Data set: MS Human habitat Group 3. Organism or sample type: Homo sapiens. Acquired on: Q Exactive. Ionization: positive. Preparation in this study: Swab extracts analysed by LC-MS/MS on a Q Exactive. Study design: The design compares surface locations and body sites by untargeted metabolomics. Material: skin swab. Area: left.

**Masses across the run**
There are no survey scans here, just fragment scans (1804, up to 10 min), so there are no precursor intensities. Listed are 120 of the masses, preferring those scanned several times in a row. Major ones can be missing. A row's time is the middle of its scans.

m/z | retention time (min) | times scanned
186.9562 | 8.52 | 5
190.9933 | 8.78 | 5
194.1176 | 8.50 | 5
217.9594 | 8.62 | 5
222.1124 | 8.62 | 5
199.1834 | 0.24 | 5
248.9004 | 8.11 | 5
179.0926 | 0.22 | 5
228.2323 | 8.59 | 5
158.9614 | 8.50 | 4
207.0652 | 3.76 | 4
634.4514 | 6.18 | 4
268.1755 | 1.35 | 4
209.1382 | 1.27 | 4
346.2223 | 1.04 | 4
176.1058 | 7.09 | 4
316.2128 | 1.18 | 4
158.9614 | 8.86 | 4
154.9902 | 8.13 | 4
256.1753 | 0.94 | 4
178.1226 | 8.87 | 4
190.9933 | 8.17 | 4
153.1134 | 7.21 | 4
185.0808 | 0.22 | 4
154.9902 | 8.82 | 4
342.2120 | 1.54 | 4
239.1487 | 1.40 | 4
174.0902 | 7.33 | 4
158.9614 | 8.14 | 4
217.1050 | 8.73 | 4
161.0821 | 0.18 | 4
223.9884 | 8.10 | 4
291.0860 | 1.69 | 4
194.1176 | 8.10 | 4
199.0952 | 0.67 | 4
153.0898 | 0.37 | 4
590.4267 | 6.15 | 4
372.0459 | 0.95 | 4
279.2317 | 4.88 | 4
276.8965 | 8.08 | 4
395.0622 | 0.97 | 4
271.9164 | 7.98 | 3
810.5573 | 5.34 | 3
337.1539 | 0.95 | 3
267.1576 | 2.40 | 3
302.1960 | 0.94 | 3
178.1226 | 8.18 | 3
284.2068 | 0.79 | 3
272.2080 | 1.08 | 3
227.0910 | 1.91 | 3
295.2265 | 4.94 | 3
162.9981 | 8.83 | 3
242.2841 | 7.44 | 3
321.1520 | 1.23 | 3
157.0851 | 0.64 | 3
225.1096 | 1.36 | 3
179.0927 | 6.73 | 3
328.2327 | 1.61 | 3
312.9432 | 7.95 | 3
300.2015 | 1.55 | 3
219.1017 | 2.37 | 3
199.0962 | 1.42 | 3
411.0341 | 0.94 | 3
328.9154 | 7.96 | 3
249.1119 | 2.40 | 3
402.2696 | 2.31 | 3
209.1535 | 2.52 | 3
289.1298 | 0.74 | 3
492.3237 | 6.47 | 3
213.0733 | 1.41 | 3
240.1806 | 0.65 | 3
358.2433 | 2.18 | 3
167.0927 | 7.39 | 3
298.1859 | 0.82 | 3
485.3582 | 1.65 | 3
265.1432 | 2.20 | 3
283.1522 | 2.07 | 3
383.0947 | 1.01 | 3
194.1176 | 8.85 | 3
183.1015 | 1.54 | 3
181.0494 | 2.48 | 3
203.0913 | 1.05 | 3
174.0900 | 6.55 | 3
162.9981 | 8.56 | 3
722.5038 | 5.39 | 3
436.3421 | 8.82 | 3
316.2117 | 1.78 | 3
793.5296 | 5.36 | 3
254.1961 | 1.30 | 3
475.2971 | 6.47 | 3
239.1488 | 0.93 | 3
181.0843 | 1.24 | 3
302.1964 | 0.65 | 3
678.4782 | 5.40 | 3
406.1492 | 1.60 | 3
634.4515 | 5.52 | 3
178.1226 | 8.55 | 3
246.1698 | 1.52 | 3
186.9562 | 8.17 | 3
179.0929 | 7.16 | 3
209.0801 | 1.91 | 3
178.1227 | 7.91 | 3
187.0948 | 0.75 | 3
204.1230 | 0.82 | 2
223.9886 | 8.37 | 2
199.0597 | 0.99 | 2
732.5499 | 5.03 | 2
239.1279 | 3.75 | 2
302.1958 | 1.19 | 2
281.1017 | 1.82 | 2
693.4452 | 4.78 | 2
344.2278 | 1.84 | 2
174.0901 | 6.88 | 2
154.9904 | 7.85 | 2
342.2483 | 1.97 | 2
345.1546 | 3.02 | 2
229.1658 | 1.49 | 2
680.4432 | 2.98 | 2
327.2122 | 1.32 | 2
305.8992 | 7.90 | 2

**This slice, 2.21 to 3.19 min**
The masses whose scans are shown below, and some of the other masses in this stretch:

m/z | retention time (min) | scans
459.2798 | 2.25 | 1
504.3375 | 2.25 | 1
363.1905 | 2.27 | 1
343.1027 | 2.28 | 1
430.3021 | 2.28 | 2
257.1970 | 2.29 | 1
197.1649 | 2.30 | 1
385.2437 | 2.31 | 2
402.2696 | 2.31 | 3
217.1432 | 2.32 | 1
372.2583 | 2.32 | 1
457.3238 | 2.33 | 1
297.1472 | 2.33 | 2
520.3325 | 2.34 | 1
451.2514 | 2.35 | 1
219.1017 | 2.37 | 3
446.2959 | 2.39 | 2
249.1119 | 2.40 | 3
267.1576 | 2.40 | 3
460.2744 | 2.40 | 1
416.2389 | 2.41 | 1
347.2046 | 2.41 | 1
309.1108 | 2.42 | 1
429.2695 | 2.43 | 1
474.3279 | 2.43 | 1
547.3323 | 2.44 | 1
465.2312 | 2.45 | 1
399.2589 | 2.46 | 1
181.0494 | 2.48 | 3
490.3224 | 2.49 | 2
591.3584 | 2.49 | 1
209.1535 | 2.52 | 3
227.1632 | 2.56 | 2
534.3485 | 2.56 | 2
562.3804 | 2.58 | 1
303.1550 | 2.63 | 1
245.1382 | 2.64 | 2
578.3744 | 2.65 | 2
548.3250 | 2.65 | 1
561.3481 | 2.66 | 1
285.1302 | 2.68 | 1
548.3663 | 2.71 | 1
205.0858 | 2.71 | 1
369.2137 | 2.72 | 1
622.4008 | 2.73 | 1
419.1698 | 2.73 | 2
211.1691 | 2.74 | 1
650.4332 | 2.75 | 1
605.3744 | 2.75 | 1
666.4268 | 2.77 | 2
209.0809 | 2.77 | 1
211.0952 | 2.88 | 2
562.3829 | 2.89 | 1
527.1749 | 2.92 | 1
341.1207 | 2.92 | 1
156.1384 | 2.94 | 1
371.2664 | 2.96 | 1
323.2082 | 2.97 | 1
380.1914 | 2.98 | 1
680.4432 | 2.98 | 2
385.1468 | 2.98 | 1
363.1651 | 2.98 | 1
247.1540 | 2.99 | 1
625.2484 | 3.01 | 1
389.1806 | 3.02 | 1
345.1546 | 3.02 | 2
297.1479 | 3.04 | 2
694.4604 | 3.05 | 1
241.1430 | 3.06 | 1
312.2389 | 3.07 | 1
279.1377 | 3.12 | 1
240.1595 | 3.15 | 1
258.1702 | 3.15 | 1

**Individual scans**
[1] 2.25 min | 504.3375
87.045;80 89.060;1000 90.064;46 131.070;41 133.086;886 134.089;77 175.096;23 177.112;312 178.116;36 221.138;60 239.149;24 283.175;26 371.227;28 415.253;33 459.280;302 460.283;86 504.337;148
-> Tentatively CCOCCOCCOCCOCCOCCOCCOCCOCCOCCOCCO (C22H46O11, [M+NH4]+).
Peaks:
87.045: C4H7O2+
89.060: C4H9O2+
131.070: C6H11O3+
221.138: C10H21O5+
459.280: C20H43O11+ (loss of C2H7N)
504.337: C22H50NO11+ (precursor)
Ranked candidates for C22H46O11 [M+NH4]+:
64% CCOCCOCCOCCOCCOCCOCCOCCOCCOCCOCCO
3% OCCOCCOCCOCCOCCCCOCCOCCOCCOCCOCCO
33% something else

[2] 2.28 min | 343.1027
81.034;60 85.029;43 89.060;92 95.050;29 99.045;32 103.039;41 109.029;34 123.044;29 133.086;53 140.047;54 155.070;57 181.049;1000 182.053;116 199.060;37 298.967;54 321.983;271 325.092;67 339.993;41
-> [M+H-H2O]+ of C15H20O10; a weak lead is COc1cc(C(=O)OCC2OC(O)C(O)C(O)C2O)cc(OC)c1O or something close to it.
Peaks:
81.034: C5H5O+
85.029: C4H5O2+
89.060: C4H9O2+
103.039: C4H7O3+
155.070: C8H11O3+ (loss of C7H8O6)
181.049: C9H9O4+ (loss of C6H10O5)
325.092: C15H17O8+ (loss of H2O)
Ranked candidates for C15H20O10 [M+H-H2O]+:
38% COc1cc(C(=O)OCC2OC(O)C(O)C(O)C2O)cc(OC)c1O
9% Benzoic acid + 1O, 2MeO, O-Hex, COc1cc(C(=O)OC2OC(CO)C(O)C(O)C2O)cc(OC)c1O
53% something else

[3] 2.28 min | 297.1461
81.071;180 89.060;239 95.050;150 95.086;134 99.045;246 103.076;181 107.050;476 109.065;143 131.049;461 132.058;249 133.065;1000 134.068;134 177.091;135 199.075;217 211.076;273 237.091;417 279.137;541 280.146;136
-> Low-mass fragments fit 109.065 C7H9O+, 107.050 C7H7O+, 103.076 C5H11O2+, 99.045 C5H7O2+, 95.086 C7H11+, 95.050 C6H7O+, 89.060 C4H9O2+, 81.071 C6H9+. Possible markers: 89.060 (polyethylene glycol unit). No confident formula. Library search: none.

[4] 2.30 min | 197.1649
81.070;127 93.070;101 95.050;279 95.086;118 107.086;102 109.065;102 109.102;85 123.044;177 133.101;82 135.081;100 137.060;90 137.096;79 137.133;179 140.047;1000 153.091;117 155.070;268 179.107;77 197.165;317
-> Best ion formula, uncertain: C11H21N2O+. The call may need more than this one scan. Some main peaks are unassigned, so the spectrum may be mixed.

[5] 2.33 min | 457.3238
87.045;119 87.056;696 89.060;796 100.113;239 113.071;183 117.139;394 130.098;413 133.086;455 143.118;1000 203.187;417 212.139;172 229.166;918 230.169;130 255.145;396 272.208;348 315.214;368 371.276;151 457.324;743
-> The ion at 229.166 would be the monomer if this is a proton-bound dimer. Low-mass fragments fit 143.118 C7H15N2O+, 130.098 C5H12N3O+, 117.139 C6H17N2+, 113.071 C5H9N2O+, 100.113 C6H14N+, 89.060 C4H9O2+, 87.056 C3H7N2O+, 87.045 C4H7O2+. Possible markers: 89.060 (polyethylene glycol unit). No confident formula. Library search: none.

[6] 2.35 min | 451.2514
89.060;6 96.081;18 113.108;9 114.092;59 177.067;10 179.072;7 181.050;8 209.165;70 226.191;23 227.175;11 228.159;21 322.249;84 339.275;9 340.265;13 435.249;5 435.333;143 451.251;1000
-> Ion formula C19H40NaO10+; adduct and structure open. This ion alone may not settle the call.

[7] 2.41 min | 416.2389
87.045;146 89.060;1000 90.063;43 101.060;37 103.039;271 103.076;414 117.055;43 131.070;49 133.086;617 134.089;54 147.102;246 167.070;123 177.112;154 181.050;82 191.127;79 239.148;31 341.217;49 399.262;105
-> Low-mass fragments fit 147.102 C7H15O3+, 103.076 C5H11O2+, 103.039 C4H7O3+, 89.060 C4H9O2+, 87.045 C4H7O2+. Possible markers: 89.060 (polyethylene glycol unit). Tentative formulas, best first: C19H34N3O7+ 0.44. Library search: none.

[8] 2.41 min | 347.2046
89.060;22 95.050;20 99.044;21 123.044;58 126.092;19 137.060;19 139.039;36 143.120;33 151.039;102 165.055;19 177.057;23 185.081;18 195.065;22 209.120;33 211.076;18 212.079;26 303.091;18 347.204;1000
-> Low-mass fragments fit 139.039 C7H7O3+, 126.092 C7H12NO+, 123.044 C7H7O2+, 99.044 C5H7O2+, 95.050 C6H7O+, 89.060 C4H9O2+. Possible markers: 89.060 (polyethylene glycol unit). No confident formula. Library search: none.

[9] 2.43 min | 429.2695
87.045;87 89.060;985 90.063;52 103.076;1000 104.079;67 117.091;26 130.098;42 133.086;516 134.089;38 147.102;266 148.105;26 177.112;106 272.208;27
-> [M+H]+ of C19H40O10, probably nonaethylene glycol monomethyl ether, COCCOCCOCCOCCOCCOCCOCCOCCOCCO.
Peaks:
87.045: C4H7O2+
89.060: C4H9O2+
103.076: C5H11O2+ (*CCOCCOC)
147.102: C7H15O3+ (*CCOCCOCCOC)
Ranked candidates for C19H40O10 [M+H]+:
76% nonaethylene glycol monomethyl ether, COCCOCCOCCOCCOCCOCCOCCOCCOCCO
24% something else

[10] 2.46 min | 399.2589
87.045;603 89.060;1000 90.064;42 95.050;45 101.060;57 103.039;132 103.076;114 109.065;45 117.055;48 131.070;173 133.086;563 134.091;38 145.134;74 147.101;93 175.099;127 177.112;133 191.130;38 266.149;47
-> C18H39O9+; most likely C18H38O9 as [M+H]+. No structure assigned.
Peaks:
87.045: C4H7O2+
89.060: C4H9O2+
95.050: C6H7O+
101.060: C5H9O2+
103.039: C4H7O3+
103.076: C5H11O2+
109.065: C7H9O+
117.055: C5H9O3+
131.070: C6H11O3+
147.101: C7H15O3+

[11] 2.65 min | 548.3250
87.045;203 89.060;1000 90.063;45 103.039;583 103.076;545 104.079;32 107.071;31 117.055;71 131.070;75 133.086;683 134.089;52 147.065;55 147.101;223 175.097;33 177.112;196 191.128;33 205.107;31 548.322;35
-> C23H50NO13+; most likely C23H46O13 as [M+NH4]+. No structure assigned. This scan alone may not settle the call.
Peaks:
87.045: C4H7O2+
89.060: C4H9O2+
103.039: C4H7O3+
103.076: C5H11O2+
117.055: C5H9O3+
131.070: C6H11O3+
147.065: C6H11O4+
147.101: C7H15O3+
548.322: C23H50NO13+ (precursor)
Ranked candidates for C23H46O13 [M+NH4]+:
15% O=C(O)CCOCCOCCOCCOCCOCCOCCOCCOCCOCCOCCO
8% COC(=O)COCCOCCOCCOCCOCCOCCOCCOCCOCCOCCO
8% O=COCCOCCOCCOCCOCCOCCOCCOCCOCCOCCOCCO (in silico)
69% something else

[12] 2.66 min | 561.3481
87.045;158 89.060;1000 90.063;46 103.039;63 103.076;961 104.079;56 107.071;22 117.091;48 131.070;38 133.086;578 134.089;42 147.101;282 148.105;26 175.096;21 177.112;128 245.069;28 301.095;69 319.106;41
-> Tentatively COCCOCCOCCOCCOCCOCCOCCOCCOCCOCCOCCOCCO (C25H52O13, [M+H]+).
Peaks:
87.045: C4H7O2+
89.060: C4H9O2+
103.039: C4H7O3+
103.076: C5H11O2+
117.091: C6H13O2+
147.101: C7H15O3+
Ranked candidates for C25H52O13 [M+H]+:
64% COCCOCCOCCOCCOCCOCCOCCOCCOCCOCCOCCOCCO
36% something else

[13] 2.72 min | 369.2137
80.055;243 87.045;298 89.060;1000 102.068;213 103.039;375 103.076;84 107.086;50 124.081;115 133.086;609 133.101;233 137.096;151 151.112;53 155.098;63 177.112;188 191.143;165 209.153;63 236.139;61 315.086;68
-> Low-mass fragments fit 151.112 C10H15O+, 137.096 C9H13O+, 103.076 C5H11O2+, 103.039 C4H7O3+, 89.060 C4H9O2+, 87.045 C4H7O2+. Possible markers: 89.060 (polyethylene glycol unit). No confident formula. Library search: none.

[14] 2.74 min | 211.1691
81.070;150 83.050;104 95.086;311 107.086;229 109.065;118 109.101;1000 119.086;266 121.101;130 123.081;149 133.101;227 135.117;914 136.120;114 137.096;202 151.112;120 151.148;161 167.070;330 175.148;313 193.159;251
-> C13H23O2+; most likely C13H22O2 as [M+H]+. No structure assigned.
Peaks:
81.070: C6H9+ (loss of C7H14O2)
83.050: C5H7O+ (loss of C8H16O)
95.086: C7H11+ (loss of C6H12O2)
107.086: C8H11+ (loss of C5H12O2)
109.065: C7H9O+ (loss of C6H14O)
109.101: C8H13+ (loss of C5H10O2)
121.101: C9H13+ (loss of C4H10O2)
123.081: C8H11O+ (loss of C5H12O)
135.117: C10H15+ (loss of C3H8O2)
137.096: C9H13O+ (loss of C4H10O)
151.112: C10H15O+ (loss of C3H8O)
151.148: C11H19+ (loss of C2H4O2)
175.148: C13H19+ (loss of 2 H2O)
193.159: C13H21O+ (loss of H2O)

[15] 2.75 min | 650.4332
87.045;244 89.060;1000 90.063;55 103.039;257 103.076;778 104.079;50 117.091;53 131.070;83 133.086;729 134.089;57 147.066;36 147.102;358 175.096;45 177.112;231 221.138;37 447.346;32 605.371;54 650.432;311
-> C29H64NO14+; most likely C29H60O14 as [M+NH4]+. No structure assigned. Class: Organooxygen compounds.
Peaks:
87.045: C4H7O2+
89.060: C4H9O2+
103.039: C4H7O3+
103.076: C5H11O2+
117.091: C6H13O2+
131.070: C6H11O3+
147.102: C7H15O3+
175.096: C8H15O4+
650.432: C29H64NO14+ (precursor)

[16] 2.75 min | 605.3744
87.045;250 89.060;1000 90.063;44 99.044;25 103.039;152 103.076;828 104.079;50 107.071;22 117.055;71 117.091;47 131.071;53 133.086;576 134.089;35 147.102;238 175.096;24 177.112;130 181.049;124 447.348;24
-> Tentatively COCCOCCOCCOCCOCCOCCOCCOCCOCCOCCOCCOCCOCCO (C27H56O14, [M+H]+).
Peaks:
87.045: C4H7O2+
89.060: C4H9O2+
103.039: C4H7O3+
103.076: C5H11O2+
117.055: C5H9O3+
117.091: C6H13O2+
131.071: C6H11O3+
147.102: C7H15O3+
181.049: C9H9O4+
Ranked candidates for C27H56O14 [M+H]+:
60% COCCOCCOCCOCCOCCOCCOCCOCCOCCOCCOCCOCCOCCO
40% something else

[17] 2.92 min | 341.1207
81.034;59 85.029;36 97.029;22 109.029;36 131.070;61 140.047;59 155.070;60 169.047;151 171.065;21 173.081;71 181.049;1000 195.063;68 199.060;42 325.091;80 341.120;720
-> Best ion formula, uncertain: C14H22NaO8+.
Peaks:
81.034: C5H5O+
131.070: C6H11O3+
155.070: C8H11O3+ (loss of C6H11NaO5)
169.047: C6H10NaO4+ (loss of C8H12O4)
173.081: C8H13O4+ (loss of C6H9NaO4)
181.049: C9H9O4+
195.063: C8H12NaO4+ (loss of C6H10O4)
199.060: C9H11O5+ (loss of C5H11NaO3)
341.120: C14H22NaO8+ (precursor)

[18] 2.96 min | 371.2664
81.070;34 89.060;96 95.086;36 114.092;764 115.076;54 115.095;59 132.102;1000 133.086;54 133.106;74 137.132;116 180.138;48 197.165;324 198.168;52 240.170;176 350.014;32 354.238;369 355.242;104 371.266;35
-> C18H35N4O4+; most likely C18H34N4O4 as [M+H]+. No structure assigned.
Peaks:
114.092: C6H12NO+
115.076: C6H11O2+
132.102: C6H14NO2+
137.132: C10H17+
180.138: C11H18NO+ (loss of C7H17N3O3)
197.165: C11H21N2O+ (loss of C7H14N2O3)
240.170: C12H22N3O2+ (loss of C6H13NO2)
354.238: C18H32N3O4+ (loss of NH3)
371.266: C18H35N4O4+ (precursor)

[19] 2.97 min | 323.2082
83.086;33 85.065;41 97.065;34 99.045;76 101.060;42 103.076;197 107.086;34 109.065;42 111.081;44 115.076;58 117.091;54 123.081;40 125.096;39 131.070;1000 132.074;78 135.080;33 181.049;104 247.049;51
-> Low-mass fragments fit 131.070 C6H11O3+, 117.091 C6H13O2+, 115.076 C6H11O2+, 103.076 C5H11O2+, 99.045 C5H7O2+. No confident formula. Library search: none.

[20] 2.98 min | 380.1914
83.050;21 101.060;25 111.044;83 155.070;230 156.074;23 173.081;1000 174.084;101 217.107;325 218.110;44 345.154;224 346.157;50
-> [M+NH4]+ of C16H26O9, probably O=C(O)CCCCC(=O)OCCOCCOC(=O)CCCCC(=O)O.
Peaks:
111.044: C6H7O2+
155.070: C8H11O3+
173.081: C8H13O4+ (*CCOC(=O)CCCCC(=O)O)
217.107: C10H17O5+ (*CCOCCOC(=O)CCCCC(=O)O)
345.154: C16H25O8+ (loss of H2O + NH3)
Ranked candidates for C16H26O9 [M+NH4]+:
79% O=C(O)CCCCC(=O)OCCOCCOC(=O)CCCCC(=O)O
21% something else

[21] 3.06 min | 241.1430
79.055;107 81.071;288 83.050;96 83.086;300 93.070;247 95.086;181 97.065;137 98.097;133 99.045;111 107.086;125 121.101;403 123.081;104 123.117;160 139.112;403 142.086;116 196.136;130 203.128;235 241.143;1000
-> Ion formula C13H21O4+; adduct and structure open.
Peaks:
79.055: C6H7+ (loss of C7H14O4)
81.071: C6H9+ (loss of C7H12O4)
83.050: C5H7O+ (loss of C8H14O3)
83.086: C6H11+ (loss of C7H10O4)
93.070: C7H9+ (loss of C6H12O4)
95.086: C7H11+ (loss of C6H10O4)
97.065: C6H9O+ (loss of C7H12O3)
99.045: C5H7O2+ (loss of C8H14O2)
107.086: C8H11+ (loss of C5H10O4)
121.101: C9H13+ (loss of C4H8O4)
123.081: C8H11O+ (loss of C5H10O3)
123.117: C9H15+ (loss of C4H6O4)
139.112: C9H15O+ (loss of C4H6O3)
203.128: C10H19O4+ (loss of C3H2)
241.143: C13H21O4+ (precursor)
Ranked candidates for C13H20O4 [M+H]+:
12% C#CCOC(=O)CCCCCCCCC(=O)O (in silico)
88% something else

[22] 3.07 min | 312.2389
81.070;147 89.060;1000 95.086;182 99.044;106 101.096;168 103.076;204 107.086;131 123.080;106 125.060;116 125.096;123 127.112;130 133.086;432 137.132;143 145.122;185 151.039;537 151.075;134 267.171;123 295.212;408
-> C14H34NO6+; most likely C14H30O6 as [M+NH4]+. No structure assigned.
Peaks:
81.070: C6H9+
89.060: C4H9O2+
95.086: C7H11+
99.044: C5H7O2+
101.096: C6H13O+
103.076: C5H11O2+
107.086: C8H11+
123.080: C8H11O+
125.060: C7H9O2+
125.096: C8H13O+
127.112: C8H15O+
137.132: C10H17+
145.122: C8H17O2+
151.075: C9H11O2+
295.212: C14H31O6+ (loss of NH3)
Ranked candidates for C14H30O6 [M+NH4]+:
37% 2-[2-[2-[2-(2-butoxyethoxy)ethoxy]ethoxy]ethoxy]ethanol, CCCCOCCOCCOCCOCCOCCO
63% something else

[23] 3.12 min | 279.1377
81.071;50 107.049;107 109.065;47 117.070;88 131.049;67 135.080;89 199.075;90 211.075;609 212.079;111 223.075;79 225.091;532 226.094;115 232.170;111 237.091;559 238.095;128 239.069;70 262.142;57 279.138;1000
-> Ion formula C19H19O2+; adduct and structure open.
Peaks:
81.071: C6H9+ (loss of C13H10O2)
107.049: C7H7O+ (loss of C12H12O)
109.065: C7H9O+ (loss of C12H10O)
117.070: C9H9+ (loss of C10H10O2)
131.049: C9H7O+ (loss of C10H12O)
135.080: C9H11O+ (loss of C10H8O)
199.075: C13H11O2+ (loss of C6H8)
211.075: C14H11O2+ (loss of C5H8)
223.075: C15H11O2+ (loss of C4H8)
225.091: C15H13O2+ (loss of C4H6)
237.091: C16H13O2+ (loss of C3H6)
279.138: C19H19O2+ (precursor)

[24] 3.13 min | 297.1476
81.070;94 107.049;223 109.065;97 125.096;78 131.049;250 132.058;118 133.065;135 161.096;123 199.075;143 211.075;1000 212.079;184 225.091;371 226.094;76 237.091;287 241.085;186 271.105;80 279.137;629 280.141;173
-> C19H21O3+; most likely C19H20O3 as [M+H]+. No structure assigned.
Peaks:
81.070: C6H9+
107.049: C7H7O+ (loss of C12H14O2)
109.065: C7H9O+ (loss of C12H12O2)
125.096: C8H13O+ (loss of C11H8O2)
131.049: C9H7O+ (loss of C10H14O2)
132.058: C9H8O+•
133.065: C9H9O+ (loss of C10H12O2)
161.096: C11H13O+ (loss of C8H8O2)
199.075: C13H11O2+ (loss of C6H10O)
211.075: C14H11O2+ (loss of C5H10O)
225.091: C15H13O2+ (loss of C4H8O)
237.091: C16H13O2+ (loss of C3H8O)
241.085: C15H13O3+ (loss of C4H8)
279.137: C19H19O2+ (loss of H2O)
Ranked candidates for C19H20O3 [M+H]+:
6% Acerogenin L, O=C1CCCCc2ccc(cc2)Oc2cc(ccc2O)CC1
4% Oc1ccc2cc1Oc1ccc(cc1)CCC(O)CCC=C2 (in silico)
90% something else

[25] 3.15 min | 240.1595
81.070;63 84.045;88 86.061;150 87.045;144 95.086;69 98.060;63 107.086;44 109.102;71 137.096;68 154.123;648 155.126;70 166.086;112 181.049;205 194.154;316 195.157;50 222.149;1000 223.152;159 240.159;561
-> Ion formula C13H22NO3+; adduct and structure open.
Peaks:
81.070: C6H9+ (loss of C7H13NO3)
84.045: C4H6NO+ (loss of C9H16O2)
86.061: C4H8NO+ (loss of C9H14O2)
87.045: C4H7O2+ (loss of C9H15NO)
95.086: C7H11+ (loss of C6H11NO3)
98.060: C5H8NO+ (loss of C8H14O2)
107.086: C8H11+ (loss of C5H11NO3)
109.102: C8H13+ (loss of C5H9NO3)
137.096: C9H13O+ (loss of C4H9NO2)
154.123: C9H16NO+ (loss of C4H6O2)
166.086: C9H12NO2+ (loss of C4H10O)
194.154: C12H20NO+ (loss of CH2O2)
222.149: C13H20NO2+ (loss of H2O)
240.159: C13H22NO3+ (precursor)

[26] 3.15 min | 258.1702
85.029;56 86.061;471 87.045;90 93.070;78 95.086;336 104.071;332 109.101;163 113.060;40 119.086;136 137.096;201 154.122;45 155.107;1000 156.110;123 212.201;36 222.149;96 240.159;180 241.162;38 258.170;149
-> C13H24NO4+; most likely C13H23NO4 as [M+H]+. No structure assigned.
Peaks:
85.029: C4H5O2+ (loss of C9H19NO2)
86.061: C4H8NO+ (loss of C9H16O3)
87.045: C4H7O2+ (loss of C9H17NO2)
93.070: C7H9+ (loss of C6H15NO4)
95.086: C7H11+ (loss of C6H13NO4)
104.071: C4H10NO2+ (loss of C9H14O2)
109.101: C8H13+ (loss of C5H11NO4)
113.060: C6H9O2+ (loss of C7H15NO2)
119.086: C9H11+
137.096: C9H13O+ (loss of C4H11NO3)
154.122: C9H16NO+ (loss of C4H8O3)
155.107: C9H15O2+ (loss of C4H9NO2)
222.149: C13H20NO2+ (loss of 2 H2O)
240.159: C13H22NO3+ (loss of H2O)
258.170: C13H24NO4+ (precursor)

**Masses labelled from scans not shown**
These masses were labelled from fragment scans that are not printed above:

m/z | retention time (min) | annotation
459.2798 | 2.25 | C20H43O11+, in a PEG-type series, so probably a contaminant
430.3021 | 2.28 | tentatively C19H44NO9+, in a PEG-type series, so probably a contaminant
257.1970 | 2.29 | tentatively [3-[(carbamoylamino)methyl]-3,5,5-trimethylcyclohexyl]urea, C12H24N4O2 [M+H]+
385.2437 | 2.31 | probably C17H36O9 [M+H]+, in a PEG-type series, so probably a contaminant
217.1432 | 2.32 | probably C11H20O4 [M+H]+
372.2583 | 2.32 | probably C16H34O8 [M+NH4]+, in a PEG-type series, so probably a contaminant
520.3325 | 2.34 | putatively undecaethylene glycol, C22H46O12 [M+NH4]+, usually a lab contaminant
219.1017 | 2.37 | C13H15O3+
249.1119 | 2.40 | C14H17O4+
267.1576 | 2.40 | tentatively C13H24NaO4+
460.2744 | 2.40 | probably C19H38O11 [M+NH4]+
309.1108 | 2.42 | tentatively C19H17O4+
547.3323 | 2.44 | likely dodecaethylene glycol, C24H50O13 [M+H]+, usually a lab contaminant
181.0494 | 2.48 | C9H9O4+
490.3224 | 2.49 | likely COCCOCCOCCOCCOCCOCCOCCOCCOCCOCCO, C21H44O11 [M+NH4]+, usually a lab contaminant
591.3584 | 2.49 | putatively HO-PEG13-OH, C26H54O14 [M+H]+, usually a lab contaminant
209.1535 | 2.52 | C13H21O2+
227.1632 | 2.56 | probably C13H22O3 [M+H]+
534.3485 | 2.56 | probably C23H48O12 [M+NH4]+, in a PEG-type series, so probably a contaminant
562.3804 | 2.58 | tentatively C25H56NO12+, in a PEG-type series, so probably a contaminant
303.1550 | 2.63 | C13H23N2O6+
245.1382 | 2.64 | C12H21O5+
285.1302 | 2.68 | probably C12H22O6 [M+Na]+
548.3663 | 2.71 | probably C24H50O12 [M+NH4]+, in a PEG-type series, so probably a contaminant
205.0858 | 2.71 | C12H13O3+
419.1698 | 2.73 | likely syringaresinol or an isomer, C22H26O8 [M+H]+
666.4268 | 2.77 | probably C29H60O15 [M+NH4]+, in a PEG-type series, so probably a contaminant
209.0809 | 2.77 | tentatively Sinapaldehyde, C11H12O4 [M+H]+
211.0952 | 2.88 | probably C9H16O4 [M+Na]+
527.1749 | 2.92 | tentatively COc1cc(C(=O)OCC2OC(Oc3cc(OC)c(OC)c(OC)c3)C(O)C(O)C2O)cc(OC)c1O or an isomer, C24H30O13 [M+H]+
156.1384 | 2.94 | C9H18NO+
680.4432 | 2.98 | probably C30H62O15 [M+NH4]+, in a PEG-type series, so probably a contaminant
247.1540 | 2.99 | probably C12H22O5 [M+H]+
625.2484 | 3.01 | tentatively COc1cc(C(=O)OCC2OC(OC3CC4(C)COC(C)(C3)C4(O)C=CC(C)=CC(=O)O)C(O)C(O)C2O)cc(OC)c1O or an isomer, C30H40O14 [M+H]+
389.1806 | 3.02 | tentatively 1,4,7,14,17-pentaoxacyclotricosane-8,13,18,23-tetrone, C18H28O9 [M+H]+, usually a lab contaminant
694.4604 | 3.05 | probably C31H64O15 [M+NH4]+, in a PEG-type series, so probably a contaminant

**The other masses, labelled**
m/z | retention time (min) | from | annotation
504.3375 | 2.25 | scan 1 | tentatively CCOCCOCCOCCOCCOCCOCCOCCOCCOCCOCCO, C22H46O11 [M+NH4]+, usually a lab contaminant
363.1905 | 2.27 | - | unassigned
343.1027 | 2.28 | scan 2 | tentatively COc1cc(C(=O)OCC2OC(O)C(O)C(O)C2O)cc(OC)c1O or an isomer, C15H20O10 [M+H-H2O]+
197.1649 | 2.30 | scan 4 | tentatively C11H21N2O+ (the spectrum may be mixed)
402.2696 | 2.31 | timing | probably [M+NH4]+ of the molecule that gives 385.2437 (C17H36O9), in a PEG-type series, so probably a contaminant
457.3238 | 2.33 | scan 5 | unassigned
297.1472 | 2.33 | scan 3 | unassigned
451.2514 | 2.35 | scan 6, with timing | probably [M+Na]+ of the molecule that gives 429.2695 (likely nonaethylene glycol monomethyl ether), usually a lab contaminant
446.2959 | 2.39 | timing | probably [M+NH4]+ of the molecule that gives 429.2695 (likely nonaethylene glycol monomethyl ether), usually a lab contaminant
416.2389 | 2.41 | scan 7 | unassigned
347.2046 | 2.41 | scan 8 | unassigned
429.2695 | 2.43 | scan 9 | likely nonaethylene glycol monomethyl ether, C19H40O10 [M+H]+, usually a lab contaminant
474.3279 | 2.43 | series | likely a PEG-type polymer or detergent, one of a series with steps of C2H4O
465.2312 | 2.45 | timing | probably [M+Na]+ of the molecule that gives 460.2744 (C19H38O11)
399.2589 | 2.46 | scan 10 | probably C18H38O9 [M+H]+
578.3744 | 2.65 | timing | probably [M+NH4]+ of the molecule that gives 561.3481 (tentatively COCCOCCOCCOCCOCCOCCOCCOCCOCCOCCOCCOCCO), usually a lab contaminant
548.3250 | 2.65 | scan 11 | probably C23H46O13 [M+NH4]+
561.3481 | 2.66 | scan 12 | tentatively COCCOCCOCCOCCOCCOCCOCCOCCOCCOCCOCCOCCO, C25H52O13 [M+H]+, usually a lab contaminant
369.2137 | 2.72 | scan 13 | unassigned
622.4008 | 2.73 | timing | probably [M+NH4]+ of the molecule that gives 605.3744 (tentatively COCCOCCOCCOCCOCCOCCOCCOCCOCCOCCOCCOCCOCCO), usually a lab contaminant
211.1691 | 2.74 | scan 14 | probably C13H22O2 [M+H]+
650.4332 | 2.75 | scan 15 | probably C29H60O14 [M+NH4]+, in a PEG-type series, so probably a contaminant
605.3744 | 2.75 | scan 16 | tentatively COCCOCCOCCOCCOCCOCCOCCOCCOCCOCCOCCOCCOCCO, C27H56O14 [M+H]+, usually a lab contaminant
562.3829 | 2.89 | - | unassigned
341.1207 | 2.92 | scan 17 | tentatively C14H22NaO8+
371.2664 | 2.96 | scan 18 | probably C18H34N4O4 [M+H]+
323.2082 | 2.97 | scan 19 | unassigned
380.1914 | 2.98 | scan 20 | likely O=C(O)CCCCC(=O)OCCOCCOC(=O)CCCCC(=O)O, C16H26O9 [M+NH4]+, usually a lab contaminant
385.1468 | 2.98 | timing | probably [M+Na]+ of the molecule that gives 380.1914 (likely O=C(O)CCCCC(=O)OCCOCCOC(=O)CCCCC(=O)O), usually a lab contaminant
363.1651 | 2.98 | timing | probably [M+H]+ of the molecule that gives 380.1914 (likely O=C(O)CCCCC(=O)OCCOCCOC(=O)CCCCC(=O)O), usually a lab contaminant
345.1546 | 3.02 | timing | probably [M+H-H2O]+ of the molecule that gives 380.1914 (likely O=C(O)CCCCC(=O)OCCOCCOC(=O)CCCCC(=O)O), usually a lab contaminant
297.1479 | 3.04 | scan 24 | probably C19H20O3 [M+H]+
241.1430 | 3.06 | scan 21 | C13H21O4+
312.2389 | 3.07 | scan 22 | probably C14H30O6 [M+NH4]+, in a PEG-type series, so probably a contaminant
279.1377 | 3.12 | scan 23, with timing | probably [M+H-H2O]+ of the molecule that gives 297.1479 (C19H20O3)
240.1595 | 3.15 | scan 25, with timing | probably [M+H-H2O]+ of the molecule that gives 258.1702 (C13H23NO4)
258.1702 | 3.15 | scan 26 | probably C13H23NO4 [M+H]+

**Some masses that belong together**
- At 2.31 min, 2 masses probably come from one molecule, C17H36O9, in a PEG-type series, so probably a contaminant: 385.2437 [M+H]+ and 402.2696 [M+NH4]+.
- At 2.40 min, 2 masses probably come from one molecule, C19H38O11: 460.2744 [M+NH4]+ and 465.2312 [M+Na]+.
- At 2.43 min, 3 masses probably come from one molecule, likely nonaethylene glycol monomethyl ether (C19H40O10), usually a lab contaminant: 429.2695 [M+H]+, 451.2514 [M+Na]+ and 446.2959 [M+NH4]+.
- At 2.66 min, 2 masses probably come from one molecule, tentatively COCCOCCOCCOCCOCCOCCOCCOCCOCCOCCOCCOCCO (C25H52O13), usually a lab contaminant: 561.3481 [M+H]+ and 578.3744 [M+NH4]+.
- At 2.75 min, 2 masses probably come from one molecule, tentatively COCCOCCOCCOCCOCCOCCOCCOCCOCCOCCOCCOCCOCCO (C27H56O14), usually a lab contaminant: 605.3744 [M+H]+ and 622.4008 [M+NH4]+.
- At 2.98 min, 4 masses probably come from one molecule, likely O=C(O)CCCCC(=O)OCCOCCOC(=O)CCCCC(=O)O (C16H26O9), usually a lab contaminant: 380.1914 [M+NH4]+, 363.1651 [M+H]+, 385.1468 [M+Na]+ and 345.1546 [M+H-H2O]+.
- At 3.04 min, 2 masses probably come from one molecule, C19H20O3: 297.1479 [M+H]+ and 279.1377 [M+H-H2O]+.
- At 3.15 min, 2 masses probably come from one molecule, C13H23NO4: 258.1702 [M+H]+ and 240.1595 [M+H-H2O]+.